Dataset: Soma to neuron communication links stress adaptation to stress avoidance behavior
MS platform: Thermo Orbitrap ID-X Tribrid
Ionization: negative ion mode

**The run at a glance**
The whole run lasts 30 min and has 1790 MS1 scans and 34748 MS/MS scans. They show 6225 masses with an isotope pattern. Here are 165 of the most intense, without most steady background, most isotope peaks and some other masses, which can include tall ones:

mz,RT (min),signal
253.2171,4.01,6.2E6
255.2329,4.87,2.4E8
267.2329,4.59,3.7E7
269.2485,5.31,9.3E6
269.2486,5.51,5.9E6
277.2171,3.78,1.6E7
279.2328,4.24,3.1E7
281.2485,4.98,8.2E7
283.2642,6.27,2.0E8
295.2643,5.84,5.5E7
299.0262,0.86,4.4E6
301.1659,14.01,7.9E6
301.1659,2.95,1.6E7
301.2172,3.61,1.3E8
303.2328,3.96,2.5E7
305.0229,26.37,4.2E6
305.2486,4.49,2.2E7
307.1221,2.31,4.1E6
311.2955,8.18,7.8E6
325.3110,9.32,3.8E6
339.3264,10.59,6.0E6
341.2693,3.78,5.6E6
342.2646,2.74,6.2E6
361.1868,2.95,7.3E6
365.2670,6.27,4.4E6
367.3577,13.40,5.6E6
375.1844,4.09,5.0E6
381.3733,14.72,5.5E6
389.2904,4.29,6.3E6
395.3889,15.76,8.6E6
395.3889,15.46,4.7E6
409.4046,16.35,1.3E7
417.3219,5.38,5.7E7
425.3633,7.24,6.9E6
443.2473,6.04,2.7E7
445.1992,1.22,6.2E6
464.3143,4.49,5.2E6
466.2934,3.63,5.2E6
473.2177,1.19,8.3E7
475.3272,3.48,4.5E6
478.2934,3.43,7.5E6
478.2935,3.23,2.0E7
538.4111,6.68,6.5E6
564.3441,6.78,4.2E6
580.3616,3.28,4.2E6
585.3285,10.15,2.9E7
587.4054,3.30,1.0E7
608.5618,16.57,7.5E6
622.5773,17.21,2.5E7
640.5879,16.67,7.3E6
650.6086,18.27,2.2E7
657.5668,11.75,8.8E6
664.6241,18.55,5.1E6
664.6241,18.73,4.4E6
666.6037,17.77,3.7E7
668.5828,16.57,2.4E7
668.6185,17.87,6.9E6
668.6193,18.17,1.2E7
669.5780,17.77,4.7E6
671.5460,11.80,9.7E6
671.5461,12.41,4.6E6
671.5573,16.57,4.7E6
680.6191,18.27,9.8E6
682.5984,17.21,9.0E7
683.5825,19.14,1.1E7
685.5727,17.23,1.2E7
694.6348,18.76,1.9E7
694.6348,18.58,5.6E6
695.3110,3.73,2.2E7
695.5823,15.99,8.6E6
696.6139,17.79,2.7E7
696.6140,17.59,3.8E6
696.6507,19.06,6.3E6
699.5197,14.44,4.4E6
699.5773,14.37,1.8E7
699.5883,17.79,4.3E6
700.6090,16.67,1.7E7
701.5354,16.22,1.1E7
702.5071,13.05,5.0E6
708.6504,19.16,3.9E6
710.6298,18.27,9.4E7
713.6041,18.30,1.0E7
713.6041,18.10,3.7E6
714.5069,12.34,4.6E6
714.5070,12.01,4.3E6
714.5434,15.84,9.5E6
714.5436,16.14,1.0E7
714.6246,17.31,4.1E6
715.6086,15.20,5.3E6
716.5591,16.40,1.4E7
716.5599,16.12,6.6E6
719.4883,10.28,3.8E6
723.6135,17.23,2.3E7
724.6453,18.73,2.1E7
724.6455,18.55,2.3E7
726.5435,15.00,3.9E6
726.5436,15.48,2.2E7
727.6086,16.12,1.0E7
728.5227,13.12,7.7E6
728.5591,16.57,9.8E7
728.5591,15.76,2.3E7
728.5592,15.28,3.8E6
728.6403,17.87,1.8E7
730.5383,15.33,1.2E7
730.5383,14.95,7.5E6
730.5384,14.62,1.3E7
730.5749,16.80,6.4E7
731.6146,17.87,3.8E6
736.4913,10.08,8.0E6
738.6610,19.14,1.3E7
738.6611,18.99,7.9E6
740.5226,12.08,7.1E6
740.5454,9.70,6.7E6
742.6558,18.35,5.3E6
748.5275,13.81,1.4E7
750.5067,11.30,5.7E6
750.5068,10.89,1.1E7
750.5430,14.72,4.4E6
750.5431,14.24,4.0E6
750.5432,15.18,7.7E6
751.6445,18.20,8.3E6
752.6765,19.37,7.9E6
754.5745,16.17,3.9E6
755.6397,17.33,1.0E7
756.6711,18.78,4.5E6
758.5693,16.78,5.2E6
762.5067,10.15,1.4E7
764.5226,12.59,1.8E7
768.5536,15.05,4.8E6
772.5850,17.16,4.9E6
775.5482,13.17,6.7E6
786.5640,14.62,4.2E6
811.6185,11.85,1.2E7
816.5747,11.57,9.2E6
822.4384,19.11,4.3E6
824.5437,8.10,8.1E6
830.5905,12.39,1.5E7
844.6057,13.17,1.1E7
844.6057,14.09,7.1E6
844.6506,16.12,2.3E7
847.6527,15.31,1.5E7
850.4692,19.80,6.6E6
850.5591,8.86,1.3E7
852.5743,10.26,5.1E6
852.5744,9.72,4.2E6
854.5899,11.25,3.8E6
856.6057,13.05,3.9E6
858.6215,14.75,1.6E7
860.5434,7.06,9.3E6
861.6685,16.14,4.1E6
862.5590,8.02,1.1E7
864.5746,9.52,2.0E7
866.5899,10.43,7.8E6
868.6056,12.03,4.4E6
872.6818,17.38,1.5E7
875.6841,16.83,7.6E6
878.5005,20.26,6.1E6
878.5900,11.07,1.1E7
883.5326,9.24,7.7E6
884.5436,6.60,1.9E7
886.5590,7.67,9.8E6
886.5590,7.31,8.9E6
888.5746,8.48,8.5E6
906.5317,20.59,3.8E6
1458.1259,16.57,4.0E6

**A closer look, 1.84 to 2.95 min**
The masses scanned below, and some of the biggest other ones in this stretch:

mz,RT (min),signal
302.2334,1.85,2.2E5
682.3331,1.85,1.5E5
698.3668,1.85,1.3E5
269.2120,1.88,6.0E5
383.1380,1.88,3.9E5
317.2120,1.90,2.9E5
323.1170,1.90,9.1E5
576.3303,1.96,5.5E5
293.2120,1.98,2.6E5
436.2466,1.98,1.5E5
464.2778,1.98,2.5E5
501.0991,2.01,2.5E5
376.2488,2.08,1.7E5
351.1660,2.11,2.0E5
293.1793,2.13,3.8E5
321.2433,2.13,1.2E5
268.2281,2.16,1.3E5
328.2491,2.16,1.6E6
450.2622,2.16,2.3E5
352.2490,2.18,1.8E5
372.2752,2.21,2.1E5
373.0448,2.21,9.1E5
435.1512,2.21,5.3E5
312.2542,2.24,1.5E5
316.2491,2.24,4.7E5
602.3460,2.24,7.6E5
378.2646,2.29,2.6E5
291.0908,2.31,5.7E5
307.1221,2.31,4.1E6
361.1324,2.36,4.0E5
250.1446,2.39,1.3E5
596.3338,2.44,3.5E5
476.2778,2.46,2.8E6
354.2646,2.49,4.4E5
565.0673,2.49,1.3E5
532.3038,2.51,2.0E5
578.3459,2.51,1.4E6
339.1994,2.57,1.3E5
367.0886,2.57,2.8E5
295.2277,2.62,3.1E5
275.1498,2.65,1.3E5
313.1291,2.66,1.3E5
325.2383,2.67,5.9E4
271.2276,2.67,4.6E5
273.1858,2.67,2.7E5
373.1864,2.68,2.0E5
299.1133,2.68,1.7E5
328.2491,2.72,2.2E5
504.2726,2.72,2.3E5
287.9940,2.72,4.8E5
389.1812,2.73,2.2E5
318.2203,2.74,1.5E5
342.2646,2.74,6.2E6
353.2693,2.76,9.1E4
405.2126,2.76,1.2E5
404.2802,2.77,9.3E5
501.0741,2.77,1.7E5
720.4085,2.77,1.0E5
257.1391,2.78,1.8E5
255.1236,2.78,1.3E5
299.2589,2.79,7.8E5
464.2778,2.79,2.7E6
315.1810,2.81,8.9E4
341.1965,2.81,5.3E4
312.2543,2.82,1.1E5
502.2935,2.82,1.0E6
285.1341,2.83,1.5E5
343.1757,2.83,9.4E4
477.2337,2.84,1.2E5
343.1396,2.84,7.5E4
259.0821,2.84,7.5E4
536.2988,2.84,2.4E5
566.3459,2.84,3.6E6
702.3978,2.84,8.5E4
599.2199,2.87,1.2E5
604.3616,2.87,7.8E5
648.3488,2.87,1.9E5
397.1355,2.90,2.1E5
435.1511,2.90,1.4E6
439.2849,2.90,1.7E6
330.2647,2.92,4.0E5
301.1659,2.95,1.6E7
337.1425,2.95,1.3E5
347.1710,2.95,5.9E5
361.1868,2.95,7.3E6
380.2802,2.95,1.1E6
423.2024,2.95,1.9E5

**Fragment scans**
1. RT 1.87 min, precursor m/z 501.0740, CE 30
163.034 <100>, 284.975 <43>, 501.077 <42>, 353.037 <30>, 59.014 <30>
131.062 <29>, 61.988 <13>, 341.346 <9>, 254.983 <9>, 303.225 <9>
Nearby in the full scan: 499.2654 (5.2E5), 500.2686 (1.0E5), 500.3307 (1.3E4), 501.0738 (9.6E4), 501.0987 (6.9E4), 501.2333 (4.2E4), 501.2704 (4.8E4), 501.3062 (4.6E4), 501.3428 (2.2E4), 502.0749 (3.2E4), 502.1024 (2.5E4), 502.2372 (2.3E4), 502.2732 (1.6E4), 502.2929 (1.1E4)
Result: Not annotated. The spectrum may be mixed.

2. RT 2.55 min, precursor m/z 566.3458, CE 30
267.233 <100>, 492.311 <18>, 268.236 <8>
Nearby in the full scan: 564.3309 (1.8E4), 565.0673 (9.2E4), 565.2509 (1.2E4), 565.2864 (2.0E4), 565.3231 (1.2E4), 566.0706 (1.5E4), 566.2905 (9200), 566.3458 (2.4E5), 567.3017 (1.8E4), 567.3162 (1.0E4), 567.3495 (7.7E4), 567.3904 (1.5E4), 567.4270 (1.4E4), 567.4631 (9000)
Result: Composition C27H53NO9P-; not identified further. Estimated probability 1.00. Class: Glycerophospholipids.
Peak formulas, by exact mass: 267.233 C17H31O2-; 492.311 C24H47NO7P- (loss of C3H6O2)

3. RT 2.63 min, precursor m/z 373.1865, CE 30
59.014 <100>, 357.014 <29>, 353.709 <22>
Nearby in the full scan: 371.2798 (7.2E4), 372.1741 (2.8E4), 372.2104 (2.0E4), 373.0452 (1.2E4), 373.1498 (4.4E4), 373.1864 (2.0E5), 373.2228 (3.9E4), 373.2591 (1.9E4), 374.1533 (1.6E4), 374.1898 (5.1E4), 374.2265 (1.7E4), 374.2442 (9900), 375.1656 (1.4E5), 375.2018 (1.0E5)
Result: Tentative composition C18H29O8-. Estimated probability 0.72.
Peak formulas, by exact mass: 59.014 C2H3O2-

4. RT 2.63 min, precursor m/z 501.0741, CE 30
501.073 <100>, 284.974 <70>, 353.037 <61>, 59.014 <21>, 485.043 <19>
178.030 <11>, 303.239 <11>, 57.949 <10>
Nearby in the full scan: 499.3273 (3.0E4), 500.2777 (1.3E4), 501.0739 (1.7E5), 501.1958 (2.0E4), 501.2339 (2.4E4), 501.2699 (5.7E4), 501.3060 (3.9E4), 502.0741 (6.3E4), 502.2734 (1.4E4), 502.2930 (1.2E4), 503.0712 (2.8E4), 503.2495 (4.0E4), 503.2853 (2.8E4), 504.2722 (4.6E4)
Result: Reads as metal adduct ion. Estimated probability 0.55.

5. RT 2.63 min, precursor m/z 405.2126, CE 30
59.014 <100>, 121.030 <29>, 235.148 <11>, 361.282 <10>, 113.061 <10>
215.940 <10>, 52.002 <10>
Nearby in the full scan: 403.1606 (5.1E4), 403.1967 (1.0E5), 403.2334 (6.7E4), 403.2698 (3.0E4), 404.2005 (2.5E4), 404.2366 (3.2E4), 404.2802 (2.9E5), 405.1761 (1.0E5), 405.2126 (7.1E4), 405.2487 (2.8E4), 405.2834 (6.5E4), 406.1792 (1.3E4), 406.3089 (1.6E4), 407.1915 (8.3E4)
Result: Tentative composition C19H33O9-. A better scan would help confirm this. Estimated probability 0.85. The spectrum may be mixed.
Peak formulas, by exact mass: 59.014 C2H3O2-; 113.061 C6H9O2-; 121.030 C7H5O2-

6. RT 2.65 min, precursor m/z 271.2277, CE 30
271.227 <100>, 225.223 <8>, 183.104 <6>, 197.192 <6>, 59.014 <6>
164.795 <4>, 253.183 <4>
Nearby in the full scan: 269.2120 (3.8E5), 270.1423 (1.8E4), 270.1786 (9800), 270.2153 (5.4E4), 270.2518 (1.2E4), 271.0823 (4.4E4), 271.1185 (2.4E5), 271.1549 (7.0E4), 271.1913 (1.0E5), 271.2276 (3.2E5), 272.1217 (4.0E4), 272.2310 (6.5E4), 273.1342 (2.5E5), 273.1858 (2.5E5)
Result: Composition C16H31O3-; not identified further. Estimated probability 0.99. Class: Fatty Acyls.
Peak formulas, by exact mass: 59.014 C2H3O2-; 197.192 C13H25O- (loss of C3H6O2); 225.223 C15H29O- (loss of CH2O2); 271.227 C16H31O3- (precursor)

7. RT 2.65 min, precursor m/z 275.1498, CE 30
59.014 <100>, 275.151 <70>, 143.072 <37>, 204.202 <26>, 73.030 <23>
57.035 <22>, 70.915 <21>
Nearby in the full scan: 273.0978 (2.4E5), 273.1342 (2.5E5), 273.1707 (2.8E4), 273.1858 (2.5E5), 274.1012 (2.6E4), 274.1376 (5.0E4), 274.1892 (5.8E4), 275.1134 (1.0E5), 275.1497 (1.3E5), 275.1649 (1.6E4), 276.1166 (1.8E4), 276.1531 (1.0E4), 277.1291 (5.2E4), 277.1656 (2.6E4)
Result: Composition C13H23O6-; not identified further. Estimated probability 0.98.
Peak formulas, by exact mass: 57.035 C3H5O-; 59.014 C2H3O2-; 73.030 C3H5O2-; 143.072 C7H11O3-; 275.151 C13H23O6- (precursor)

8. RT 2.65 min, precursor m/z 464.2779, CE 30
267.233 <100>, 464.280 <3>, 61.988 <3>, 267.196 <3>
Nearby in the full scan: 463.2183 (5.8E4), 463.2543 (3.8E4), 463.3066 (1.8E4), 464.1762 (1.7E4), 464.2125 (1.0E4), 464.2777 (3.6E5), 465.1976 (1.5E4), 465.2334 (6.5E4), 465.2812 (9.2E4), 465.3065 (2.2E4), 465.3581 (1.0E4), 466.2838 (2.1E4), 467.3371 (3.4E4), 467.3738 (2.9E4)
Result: Tentatively the lipid LPE 17:1 (C22H44NO7P, [M-H]-). Estimated probability 0.55.
Peak formulas, by exact mass: 267.233 C17H31O2-; 464.280 C22H43NO7P- (precursor)

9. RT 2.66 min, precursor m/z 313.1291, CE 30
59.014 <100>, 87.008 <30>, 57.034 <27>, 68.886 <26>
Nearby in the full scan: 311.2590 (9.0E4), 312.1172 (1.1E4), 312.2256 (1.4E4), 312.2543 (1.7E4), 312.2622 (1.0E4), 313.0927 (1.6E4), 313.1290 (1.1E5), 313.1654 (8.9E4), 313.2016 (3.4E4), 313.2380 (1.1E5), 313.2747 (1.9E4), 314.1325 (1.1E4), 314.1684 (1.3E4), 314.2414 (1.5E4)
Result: Tentative composition C15H21O7-. A better scan would help confirm this. Estimated probability 0.78. The spectrum may be mixed.
Peak formulas, by exact mass: 57.034 C3H5O-; 59.014 C2H3O2-; 87.008 C3H3O3-

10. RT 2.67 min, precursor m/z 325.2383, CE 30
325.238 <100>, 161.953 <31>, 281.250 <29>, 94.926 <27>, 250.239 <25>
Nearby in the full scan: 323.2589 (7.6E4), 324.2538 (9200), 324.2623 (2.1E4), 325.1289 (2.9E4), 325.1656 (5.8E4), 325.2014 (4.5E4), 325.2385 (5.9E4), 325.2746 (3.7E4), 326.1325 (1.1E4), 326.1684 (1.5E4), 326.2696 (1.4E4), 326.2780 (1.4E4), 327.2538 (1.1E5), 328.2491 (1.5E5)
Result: Tentative composition C19H33O4-. A better scan would help confirm this. The spectrum may be mixed.

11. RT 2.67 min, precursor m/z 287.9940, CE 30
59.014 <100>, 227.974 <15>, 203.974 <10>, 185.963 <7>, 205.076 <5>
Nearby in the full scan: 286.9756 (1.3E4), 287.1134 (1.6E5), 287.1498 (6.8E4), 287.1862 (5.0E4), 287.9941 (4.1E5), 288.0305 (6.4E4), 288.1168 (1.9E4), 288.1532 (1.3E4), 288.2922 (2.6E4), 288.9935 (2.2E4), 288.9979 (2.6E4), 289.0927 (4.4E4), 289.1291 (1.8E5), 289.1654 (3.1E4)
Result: Losses from the precursor: C2H4O2 to 227.974. Formula candidates: C8H8N3O5P2- 0.44.

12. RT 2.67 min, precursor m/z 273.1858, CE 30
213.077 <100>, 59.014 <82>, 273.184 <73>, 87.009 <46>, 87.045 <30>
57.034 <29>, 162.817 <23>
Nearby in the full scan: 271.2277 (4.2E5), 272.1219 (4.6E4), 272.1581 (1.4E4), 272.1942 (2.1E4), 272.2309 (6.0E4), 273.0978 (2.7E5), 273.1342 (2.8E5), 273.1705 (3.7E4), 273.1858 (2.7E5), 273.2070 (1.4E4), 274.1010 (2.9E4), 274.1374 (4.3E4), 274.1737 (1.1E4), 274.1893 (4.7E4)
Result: No confident match or formula. The spectrum may be mixed.

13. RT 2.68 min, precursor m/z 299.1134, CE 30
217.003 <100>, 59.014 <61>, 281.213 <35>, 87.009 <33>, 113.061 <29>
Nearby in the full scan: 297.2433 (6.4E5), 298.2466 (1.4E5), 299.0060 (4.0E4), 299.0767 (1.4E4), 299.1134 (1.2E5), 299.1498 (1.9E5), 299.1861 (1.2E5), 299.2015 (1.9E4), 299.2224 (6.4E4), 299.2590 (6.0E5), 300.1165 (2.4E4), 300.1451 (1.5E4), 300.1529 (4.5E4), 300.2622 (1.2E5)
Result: Composition C14H19O7-; not identified further. This ion alone may not settle the call. The spectrum may be mixed.

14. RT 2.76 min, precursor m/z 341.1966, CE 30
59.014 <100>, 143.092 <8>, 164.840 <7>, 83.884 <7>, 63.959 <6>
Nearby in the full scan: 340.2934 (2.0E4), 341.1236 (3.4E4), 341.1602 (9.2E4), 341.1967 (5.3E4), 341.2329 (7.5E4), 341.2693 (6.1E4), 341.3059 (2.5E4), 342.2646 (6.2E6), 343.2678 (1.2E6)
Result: Composition C18H29O6-; not identified further. Estimated probability 0.92.
Peak formulas, by exact mass: 59.014 C2H3O2-

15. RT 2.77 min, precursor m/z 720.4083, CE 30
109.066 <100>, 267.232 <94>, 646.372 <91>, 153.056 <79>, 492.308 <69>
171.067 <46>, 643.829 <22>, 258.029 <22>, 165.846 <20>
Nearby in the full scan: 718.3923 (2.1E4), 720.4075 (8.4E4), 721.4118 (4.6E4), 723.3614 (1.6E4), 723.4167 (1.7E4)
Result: Composition C35H63NO12P-; not identified further. Estimated probability 0.95.
Peak formulas, by exact mass: 109.066 C7H9O-; 153.056 C8H9O3-; 171.067 C8H11O4-; 258.029 C10H11O6P-•; 267.232 C17H31O2-; 492.308 C24H47NO7P-; 646.372 C32H57NO10P- (loss of C3H6O2)

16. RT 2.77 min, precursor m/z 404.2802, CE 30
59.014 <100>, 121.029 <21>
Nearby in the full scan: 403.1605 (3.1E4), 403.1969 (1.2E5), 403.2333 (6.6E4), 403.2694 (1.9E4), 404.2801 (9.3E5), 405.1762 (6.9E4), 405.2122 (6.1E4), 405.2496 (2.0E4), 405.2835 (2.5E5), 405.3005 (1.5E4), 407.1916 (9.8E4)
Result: Composition C24H38NO4-; not identified further. Estimated probability 0.94.
Peak formulas, by exact mass: 59.014 C2H3O2-; 121.029 C7H5O2-

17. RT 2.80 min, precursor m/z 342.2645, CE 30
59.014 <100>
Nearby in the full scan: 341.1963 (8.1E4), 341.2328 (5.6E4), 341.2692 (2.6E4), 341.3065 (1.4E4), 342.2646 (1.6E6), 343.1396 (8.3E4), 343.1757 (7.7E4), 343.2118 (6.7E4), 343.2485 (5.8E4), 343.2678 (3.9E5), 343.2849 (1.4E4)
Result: Composition C19H36NO4-; not identified further. Estimated probability 0.96.
Peak formulas, by exact mass: 59.014 C2H3O2-

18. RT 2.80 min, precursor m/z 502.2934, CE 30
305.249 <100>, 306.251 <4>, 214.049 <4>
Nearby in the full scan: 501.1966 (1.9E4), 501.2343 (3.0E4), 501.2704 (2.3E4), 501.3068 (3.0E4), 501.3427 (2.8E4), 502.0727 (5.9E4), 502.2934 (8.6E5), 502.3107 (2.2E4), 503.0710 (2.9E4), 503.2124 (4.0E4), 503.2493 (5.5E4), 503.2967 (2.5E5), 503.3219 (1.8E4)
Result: Level 3: LPE 20:3 | C25H46NO7P | [M-H]-.
Peak formulas, by exact mass: 214.049 C5H13NO6P-; 305.249 C20H33O2-

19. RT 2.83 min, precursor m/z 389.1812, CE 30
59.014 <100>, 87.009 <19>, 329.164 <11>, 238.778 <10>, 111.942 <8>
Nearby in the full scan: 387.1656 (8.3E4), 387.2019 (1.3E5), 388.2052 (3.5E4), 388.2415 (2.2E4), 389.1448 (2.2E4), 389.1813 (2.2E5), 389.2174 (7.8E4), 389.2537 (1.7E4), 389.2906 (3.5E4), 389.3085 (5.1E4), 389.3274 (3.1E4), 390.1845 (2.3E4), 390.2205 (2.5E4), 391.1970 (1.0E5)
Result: Composition C18H29O9-; not identified further. Estimated probability 0.97.
Peak formulas, by exact mass: 59.014 C2H3O2-; 87.009 C3H3O3-

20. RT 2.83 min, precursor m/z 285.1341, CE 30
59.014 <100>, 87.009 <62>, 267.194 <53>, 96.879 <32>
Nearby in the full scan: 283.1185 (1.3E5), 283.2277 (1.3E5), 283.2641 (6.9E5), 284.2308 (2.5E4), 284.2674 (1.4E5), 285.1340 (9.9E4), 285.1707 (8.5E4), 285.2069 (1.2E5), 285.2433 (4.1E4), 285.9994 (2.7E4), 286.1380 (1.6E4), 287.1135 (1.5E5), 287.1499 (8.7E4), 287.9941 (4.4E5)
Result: Composition C14H21O6-; not identified further. Estimated probability 0.92.
Peak formulas, by exact mass: 59.014 C2H3O2-; 87.009 C3H3O3-

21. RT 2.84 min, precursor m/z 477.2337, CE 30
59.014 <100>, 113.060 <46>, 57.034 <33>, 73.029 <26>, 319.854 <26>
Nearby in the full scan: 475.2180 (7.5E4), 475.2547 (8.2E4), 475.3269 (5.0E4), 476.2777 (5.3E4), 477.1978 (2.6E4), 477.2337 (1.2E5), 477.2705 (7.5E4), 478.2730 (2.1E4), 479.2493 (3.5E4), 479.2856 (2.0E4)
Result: Composition C22H37O11-; not identified further. Estimated probability 0.92.
Peak formulas, by exact mass: 57.034 C3H5O-; 59.014 C2H3O2-; 73.029 C3H5O2-; 113.060 C6H9O2-

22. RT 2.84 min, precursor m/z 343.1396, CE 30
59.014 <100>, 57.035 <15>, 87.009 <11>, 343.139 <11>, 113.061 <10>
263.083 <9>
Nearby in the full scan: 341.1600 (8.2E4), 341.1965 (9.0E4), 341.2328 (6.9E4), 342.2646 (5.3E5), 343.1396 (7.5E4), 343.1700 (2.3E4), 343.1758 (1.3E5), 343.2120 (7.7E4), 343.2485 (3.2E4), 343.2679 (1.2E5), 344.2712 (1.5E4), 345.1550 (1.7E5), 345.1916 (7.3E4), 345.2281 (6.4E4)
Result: Composition C16H23O8-; not identified further. Estimated probability 0.93.
Peak formulas, by exact mass: 57.035 C3H5O-; 59.014 C2H3O2-; 87.009 C3H3O3-; 113.061 C6H9O2-; 343.139 C16H23O8- (precursor)

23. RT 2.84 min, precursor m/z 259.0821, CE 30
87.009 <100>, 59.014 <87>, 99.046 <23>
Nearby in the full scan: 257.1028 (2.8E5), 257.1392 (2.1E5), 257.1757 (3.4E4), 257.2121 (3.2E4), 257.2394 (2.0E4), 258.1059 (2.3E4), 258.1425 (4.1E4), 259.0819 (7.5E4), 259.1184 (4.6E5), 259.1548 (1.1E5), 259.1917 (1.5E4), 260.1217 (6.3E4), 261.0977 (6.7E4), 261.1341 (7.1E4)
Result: Composition C11H15O7-; not identified further. Estimated probability 0.99.
Peak formulas, by exact mass: 59.014 C2H3O2-; 87.009 C3H3O3-; 99.046 C5H7O2-

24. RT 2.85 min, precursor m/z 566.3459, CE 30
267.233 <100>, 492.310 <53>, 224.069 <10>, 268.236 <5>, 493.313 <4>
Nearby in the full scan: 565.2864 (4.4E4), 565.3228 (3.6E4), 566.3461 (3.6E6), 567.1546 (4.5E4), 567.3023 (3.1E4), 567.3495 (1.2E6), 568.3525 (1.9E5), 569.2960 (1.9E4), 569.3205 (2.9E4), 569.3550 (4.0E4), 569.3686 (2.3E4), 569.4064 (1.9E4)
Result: Composition C27H53NO9P-; not identified further. Estimated probability 1.00.
Peak formulas, by exact mass: 224.069 C7H15NO5P-; 267.233 C17H31O2-; 492.310 C24H47NO7P- (loss of C3H6O2)

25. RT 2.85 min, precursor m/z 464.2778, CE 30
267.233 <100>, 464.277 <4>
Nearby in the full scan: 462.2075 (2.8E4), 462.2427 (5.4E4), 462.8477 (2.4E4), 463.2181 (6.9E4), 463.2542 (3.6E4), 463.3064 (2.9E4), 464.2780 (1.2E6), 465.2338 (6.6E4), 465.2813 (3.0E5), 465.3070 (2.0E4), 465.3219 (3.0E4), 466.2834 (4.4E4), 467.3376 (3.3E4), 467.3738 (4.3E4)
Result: Lipid: LPE 17:1 (C22H44NO7P, [M-H]-). Double-bond position and branching are not determined.
Peak formulas, by exact mass: 267.233 C17H31O2-; 464.277 C22H43NO7P- (precursor)

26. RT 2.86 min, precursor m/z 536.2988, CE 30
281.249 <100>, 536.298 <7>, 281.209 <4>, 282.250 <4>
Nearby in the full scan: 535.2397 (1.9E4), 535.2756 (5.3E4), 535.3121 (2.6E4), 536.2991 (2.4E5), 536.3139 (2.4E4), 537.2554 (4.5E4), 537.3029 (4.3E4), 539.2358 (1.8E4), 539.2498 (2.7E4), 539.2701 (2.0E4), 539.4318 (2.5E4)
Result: Tentative composition C25H47NO9P-. Estimated probability 0.54.
Possible structures for C25H48NO9P [M-H]- (probability): CCCCCCCCC=CCCCCCCCC(=O)OCC(O)COP(=O)(O)OCC(N)C(=O)OC 12%; CCCCCCCCC=CCCCCCCCC(=O)OC(COC)COP(=O)(O)OCC(N)C(=O)O 5%; something else 83%
Peak formulas, by exact mass: 281.249 C18H33O2-; 536.298 C25H47NO9P- (precursor)

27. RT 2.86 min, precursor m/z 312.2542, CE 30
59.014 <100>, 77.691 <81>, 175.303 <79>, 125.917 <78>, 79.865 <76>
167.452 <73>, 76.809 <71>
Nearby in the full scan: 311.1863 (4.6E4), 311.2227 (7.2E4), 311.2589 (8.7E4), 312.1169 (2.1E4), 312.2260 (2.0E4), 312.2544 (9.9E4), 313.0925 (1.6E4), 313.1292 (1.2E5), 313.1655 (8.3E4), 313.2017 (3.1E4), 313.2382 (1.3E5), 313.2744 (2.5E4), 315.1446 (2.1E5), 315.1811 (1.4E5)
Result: Tentative composition C18H34NO3-. A better scan would help confirm this. Much of the strong signal is not assigned to this ion.

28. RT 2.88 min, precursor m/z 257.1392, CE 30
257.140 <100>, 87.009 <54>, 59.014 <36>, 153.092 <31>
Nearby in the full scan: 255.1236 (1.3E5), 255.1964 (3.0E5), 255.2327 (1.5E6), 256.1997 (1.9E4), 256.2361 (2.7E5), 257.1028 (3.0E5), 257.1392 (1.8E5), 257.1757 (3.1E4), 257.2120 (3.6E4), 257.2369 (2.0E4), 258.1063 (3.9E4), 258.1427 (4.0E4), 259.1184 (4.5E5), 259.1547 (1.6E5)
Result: Composition C13H21O5-; not identified further. Estimated probability 0.97.
Peak formulas, by exact mass: 59.014 C2H3O2-; 87.009 C3H3O3-; 153.092 C9H13O2-; 257.140 C13H21O5- (precursor)

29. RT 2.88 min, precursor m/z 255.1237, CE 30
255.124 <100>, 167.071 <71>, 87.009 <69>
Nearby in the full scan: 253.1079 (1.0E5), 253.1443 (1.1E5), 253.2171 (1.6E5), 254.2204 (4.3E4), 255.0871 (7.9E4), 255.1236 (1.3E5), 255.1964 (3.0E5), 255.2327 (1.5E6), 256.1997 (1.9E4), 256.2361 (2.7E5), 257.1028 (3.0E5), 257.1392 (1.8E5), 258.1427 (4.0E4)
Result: Composition C13H19O5-; not identified further. This ion alone may not settle the call. Estimated probability 0.93.
Peak formulas, by exact mass: 87.009 C3H3O3-; 167.071 C9H11O3- (loss of C4H8O2); 255.124 C13H19O5- (precursor)

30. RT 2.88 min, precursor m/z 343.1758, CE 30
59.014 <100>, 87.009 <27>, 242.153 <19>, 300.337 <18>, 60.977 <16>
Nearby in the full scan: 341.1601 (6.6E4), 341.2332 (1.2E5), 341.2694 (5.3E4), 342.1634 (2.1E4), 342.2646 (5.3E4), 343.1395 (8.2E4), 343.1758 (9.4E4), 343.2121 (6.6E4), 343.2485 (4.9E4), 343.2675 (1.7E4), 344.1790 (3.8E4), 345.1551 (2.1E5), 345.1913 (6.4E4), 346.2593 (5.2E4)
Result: Composition C17H27O7-; not identified further. Estimated probability 0.96.
Peak formulas, by exact mass: 59.014 C2H3O2-; 87.009 C3H3O3-

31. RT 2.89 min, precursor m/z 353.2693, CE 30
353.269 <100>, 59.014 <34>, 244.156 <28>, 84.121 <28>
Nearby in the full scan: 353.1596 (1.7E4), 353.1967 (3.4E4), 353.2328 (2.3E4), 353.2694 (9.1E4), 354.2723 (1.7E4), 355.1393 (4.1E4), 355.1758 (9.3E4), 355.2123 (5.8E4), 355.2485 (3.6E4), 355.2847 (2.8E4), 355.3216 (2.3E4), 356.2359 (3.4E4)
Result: Tentative composition C21H37O4-.

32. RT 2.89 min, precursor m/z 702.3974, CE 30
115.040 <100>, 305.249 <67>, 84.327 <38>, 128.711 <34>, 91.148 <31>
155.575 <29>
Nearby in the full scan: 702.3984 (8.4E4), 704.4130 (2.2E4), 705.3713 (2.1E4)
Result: Tentative composition C35H61NO11P-. This ion alone may not settle the call. Estimated probability 0.77.
Peak formulas, by exact mass: 115.040 C5H7O3-; 305.249 C20H33O2-

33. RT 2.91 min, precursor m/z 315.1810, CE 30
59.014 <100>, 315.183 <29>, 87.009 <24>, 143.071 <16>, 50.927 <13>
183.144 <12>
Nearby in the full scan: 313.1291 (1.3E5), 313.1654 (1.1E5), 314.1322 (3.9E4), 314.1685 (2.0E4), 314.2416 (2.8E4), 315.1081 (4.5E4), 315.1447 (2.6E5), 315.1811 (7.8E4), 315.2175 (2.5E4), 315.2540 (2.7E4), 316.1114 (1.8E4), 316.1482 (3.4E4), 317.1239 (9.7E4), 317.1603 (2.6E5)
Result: Composition C16H27O6-; not identified further. Estimated probability 0.99.
Peak formulas, by exact mass: 59.014 C2H3O2-; 87.009 C3H3O3-; 143.071 C7H11O3-; 315.183 C16H27O6- (precursor)

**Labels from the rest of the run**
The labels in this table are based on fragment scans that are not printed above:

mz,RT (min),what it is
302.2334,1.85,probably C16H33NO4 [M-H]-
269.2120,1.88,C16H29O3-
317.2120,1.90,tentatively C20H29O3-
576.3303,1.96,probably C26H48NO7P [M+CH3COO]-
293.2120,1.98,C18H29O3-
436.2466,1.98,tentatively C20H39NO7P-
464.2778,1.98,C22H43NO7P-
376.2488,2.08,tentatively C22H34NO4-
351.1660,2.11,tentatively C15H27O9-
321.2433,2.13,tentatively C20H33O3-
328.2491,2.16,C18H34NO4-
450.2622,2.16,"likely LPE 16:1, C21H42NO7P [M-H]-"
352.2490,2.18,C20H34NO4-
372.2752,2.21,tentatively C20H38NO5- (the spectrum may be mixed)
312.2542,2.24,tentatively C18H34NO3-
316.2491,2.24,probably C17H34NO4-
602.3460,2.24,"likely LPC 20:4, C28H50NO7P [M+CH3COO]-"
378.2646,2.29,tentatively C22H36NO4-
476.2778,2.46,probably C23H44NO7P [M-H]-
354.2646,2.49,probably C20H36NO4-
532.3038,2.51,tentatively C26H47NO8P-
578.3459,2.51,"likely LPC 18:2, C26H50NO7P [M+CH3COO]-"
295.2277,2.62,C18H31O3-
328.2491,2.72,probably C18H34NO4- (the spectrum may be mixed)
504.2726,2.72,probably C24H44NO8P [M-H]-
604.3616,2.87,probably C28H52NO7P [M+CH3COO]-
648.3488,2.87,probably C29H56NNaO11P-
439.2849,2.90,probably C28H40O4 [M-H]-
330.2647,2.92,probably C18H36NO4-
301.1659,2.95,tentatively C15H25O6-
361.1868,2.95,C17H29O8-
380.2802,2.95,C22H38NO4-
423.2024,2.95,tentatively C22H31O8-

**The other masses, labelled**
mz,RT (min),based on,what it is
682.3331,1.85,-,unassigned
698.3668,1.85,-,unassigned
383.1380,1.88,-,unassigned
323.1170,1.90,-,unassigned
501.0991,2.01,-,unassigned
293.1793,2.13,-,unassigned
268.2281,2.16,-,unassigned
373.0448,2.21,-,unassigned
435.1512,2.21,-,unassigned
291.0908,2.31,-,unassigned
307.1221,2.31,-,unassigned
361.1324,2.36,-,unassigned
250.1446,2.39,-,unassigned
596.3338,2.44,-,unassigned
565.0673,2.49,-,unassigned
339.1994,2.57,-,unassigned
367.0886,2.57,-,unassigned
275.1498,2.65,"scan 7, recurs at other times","C13H23O6- (perhaps background, or a peak's tail)"
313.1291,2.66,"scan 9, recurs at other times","tentatively C15H21O7- (the spectrum may be mixed) (perhaps background, or a peak's tail)"
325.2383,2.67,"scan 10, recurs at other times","tentatively C19H33O4- (the spectrum may be mixed) (perhaps background, or a peak's tail)"
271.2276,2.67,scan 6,C16H31O3-
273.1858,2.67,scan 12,unassigned
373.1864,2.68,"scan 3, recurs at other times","tentatively C18H29O8- (perhaps background, or a peak's tail)"
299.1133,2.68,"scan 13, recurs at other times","probably C14H19O7- (the spectrum may be mixed) (perhaps background, or a peak's tail)"
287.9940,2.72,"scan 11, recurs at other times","unassigned (perhaps background, or a peak's tail)"
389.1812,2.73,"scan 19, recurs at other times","C18H29O9- (perhaps background, or a peak's tail)"
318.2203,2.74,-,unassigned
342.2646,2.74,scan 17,C19H36NO4-
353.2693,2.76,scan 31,tentatively C21H37O4-
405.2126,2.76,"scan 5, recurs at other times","tentatively C19H33O9- (the spectrum may be mixed) (perhaps background, or a peak's tail)"
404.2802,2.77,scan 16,C24H38NO4-
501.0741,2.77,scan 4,probably a metal adduct ion
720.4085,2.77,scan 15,C35H63NO12P-
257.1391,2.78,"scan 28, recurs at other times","C13H21O5- (perhaps background, or a peak's tail)"
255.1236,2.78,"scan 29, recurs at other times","probably C13H19O5- (perhaps background, or a peak's tail)"
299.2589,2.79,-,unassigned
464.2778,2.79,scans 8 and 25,"LPE 17:1, C22H44NO7P [M-H]-"
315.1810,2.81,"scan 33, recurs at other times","C16H27O6- (perhaps background, or a peak's tail)"
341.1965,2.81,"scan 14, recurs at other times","C18H29O6- (perhaps background, or a peak's tail)"
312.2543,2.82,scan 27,tentatively C18H34NO3- (the spectrum may be mixed)
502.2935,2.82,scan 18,"LPE 20:3, C25H46NO7P [M-H]-"
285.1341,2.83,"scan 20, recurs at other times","C14H21O6- (perhaps background, or a peak's tail)"
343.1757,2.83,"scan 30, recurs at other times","C17H27O7- (perhaps background, or a peak's tail)"
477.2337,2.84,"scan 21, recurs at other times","C22H37O11- (perhaps background, or a peak's tail)"
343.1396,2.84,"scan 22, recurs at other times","C16H23O8- (perhaps background, or a peak's tail)"
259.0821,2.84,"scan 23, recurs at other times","C11H15O7- (perhaps background, or a peak's tail)"
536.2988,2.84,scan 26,tentatively C25H47NO9P-
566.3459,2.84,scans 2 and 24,C27H53NO9P-
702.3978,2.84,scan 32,tentatively C35H61NO11P-
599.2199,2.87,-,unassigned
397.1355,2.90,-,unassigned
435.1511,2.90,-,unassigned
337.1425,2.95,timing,probably [M+Cl]- of the molecule that gives 301.1659 (tentatively C15H26O6)
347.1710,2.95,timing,probably [M+HCOO]- of the molecule that gives 301.1659 (tentatively C15H26O6)

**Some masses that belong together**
- At 2.95 min, 3 masses probably come from one molecule, C15H26O6: 301.1659 [M-H]-, 347.1710 [M+HCOO]- and 337.1425 [M+Cl]-.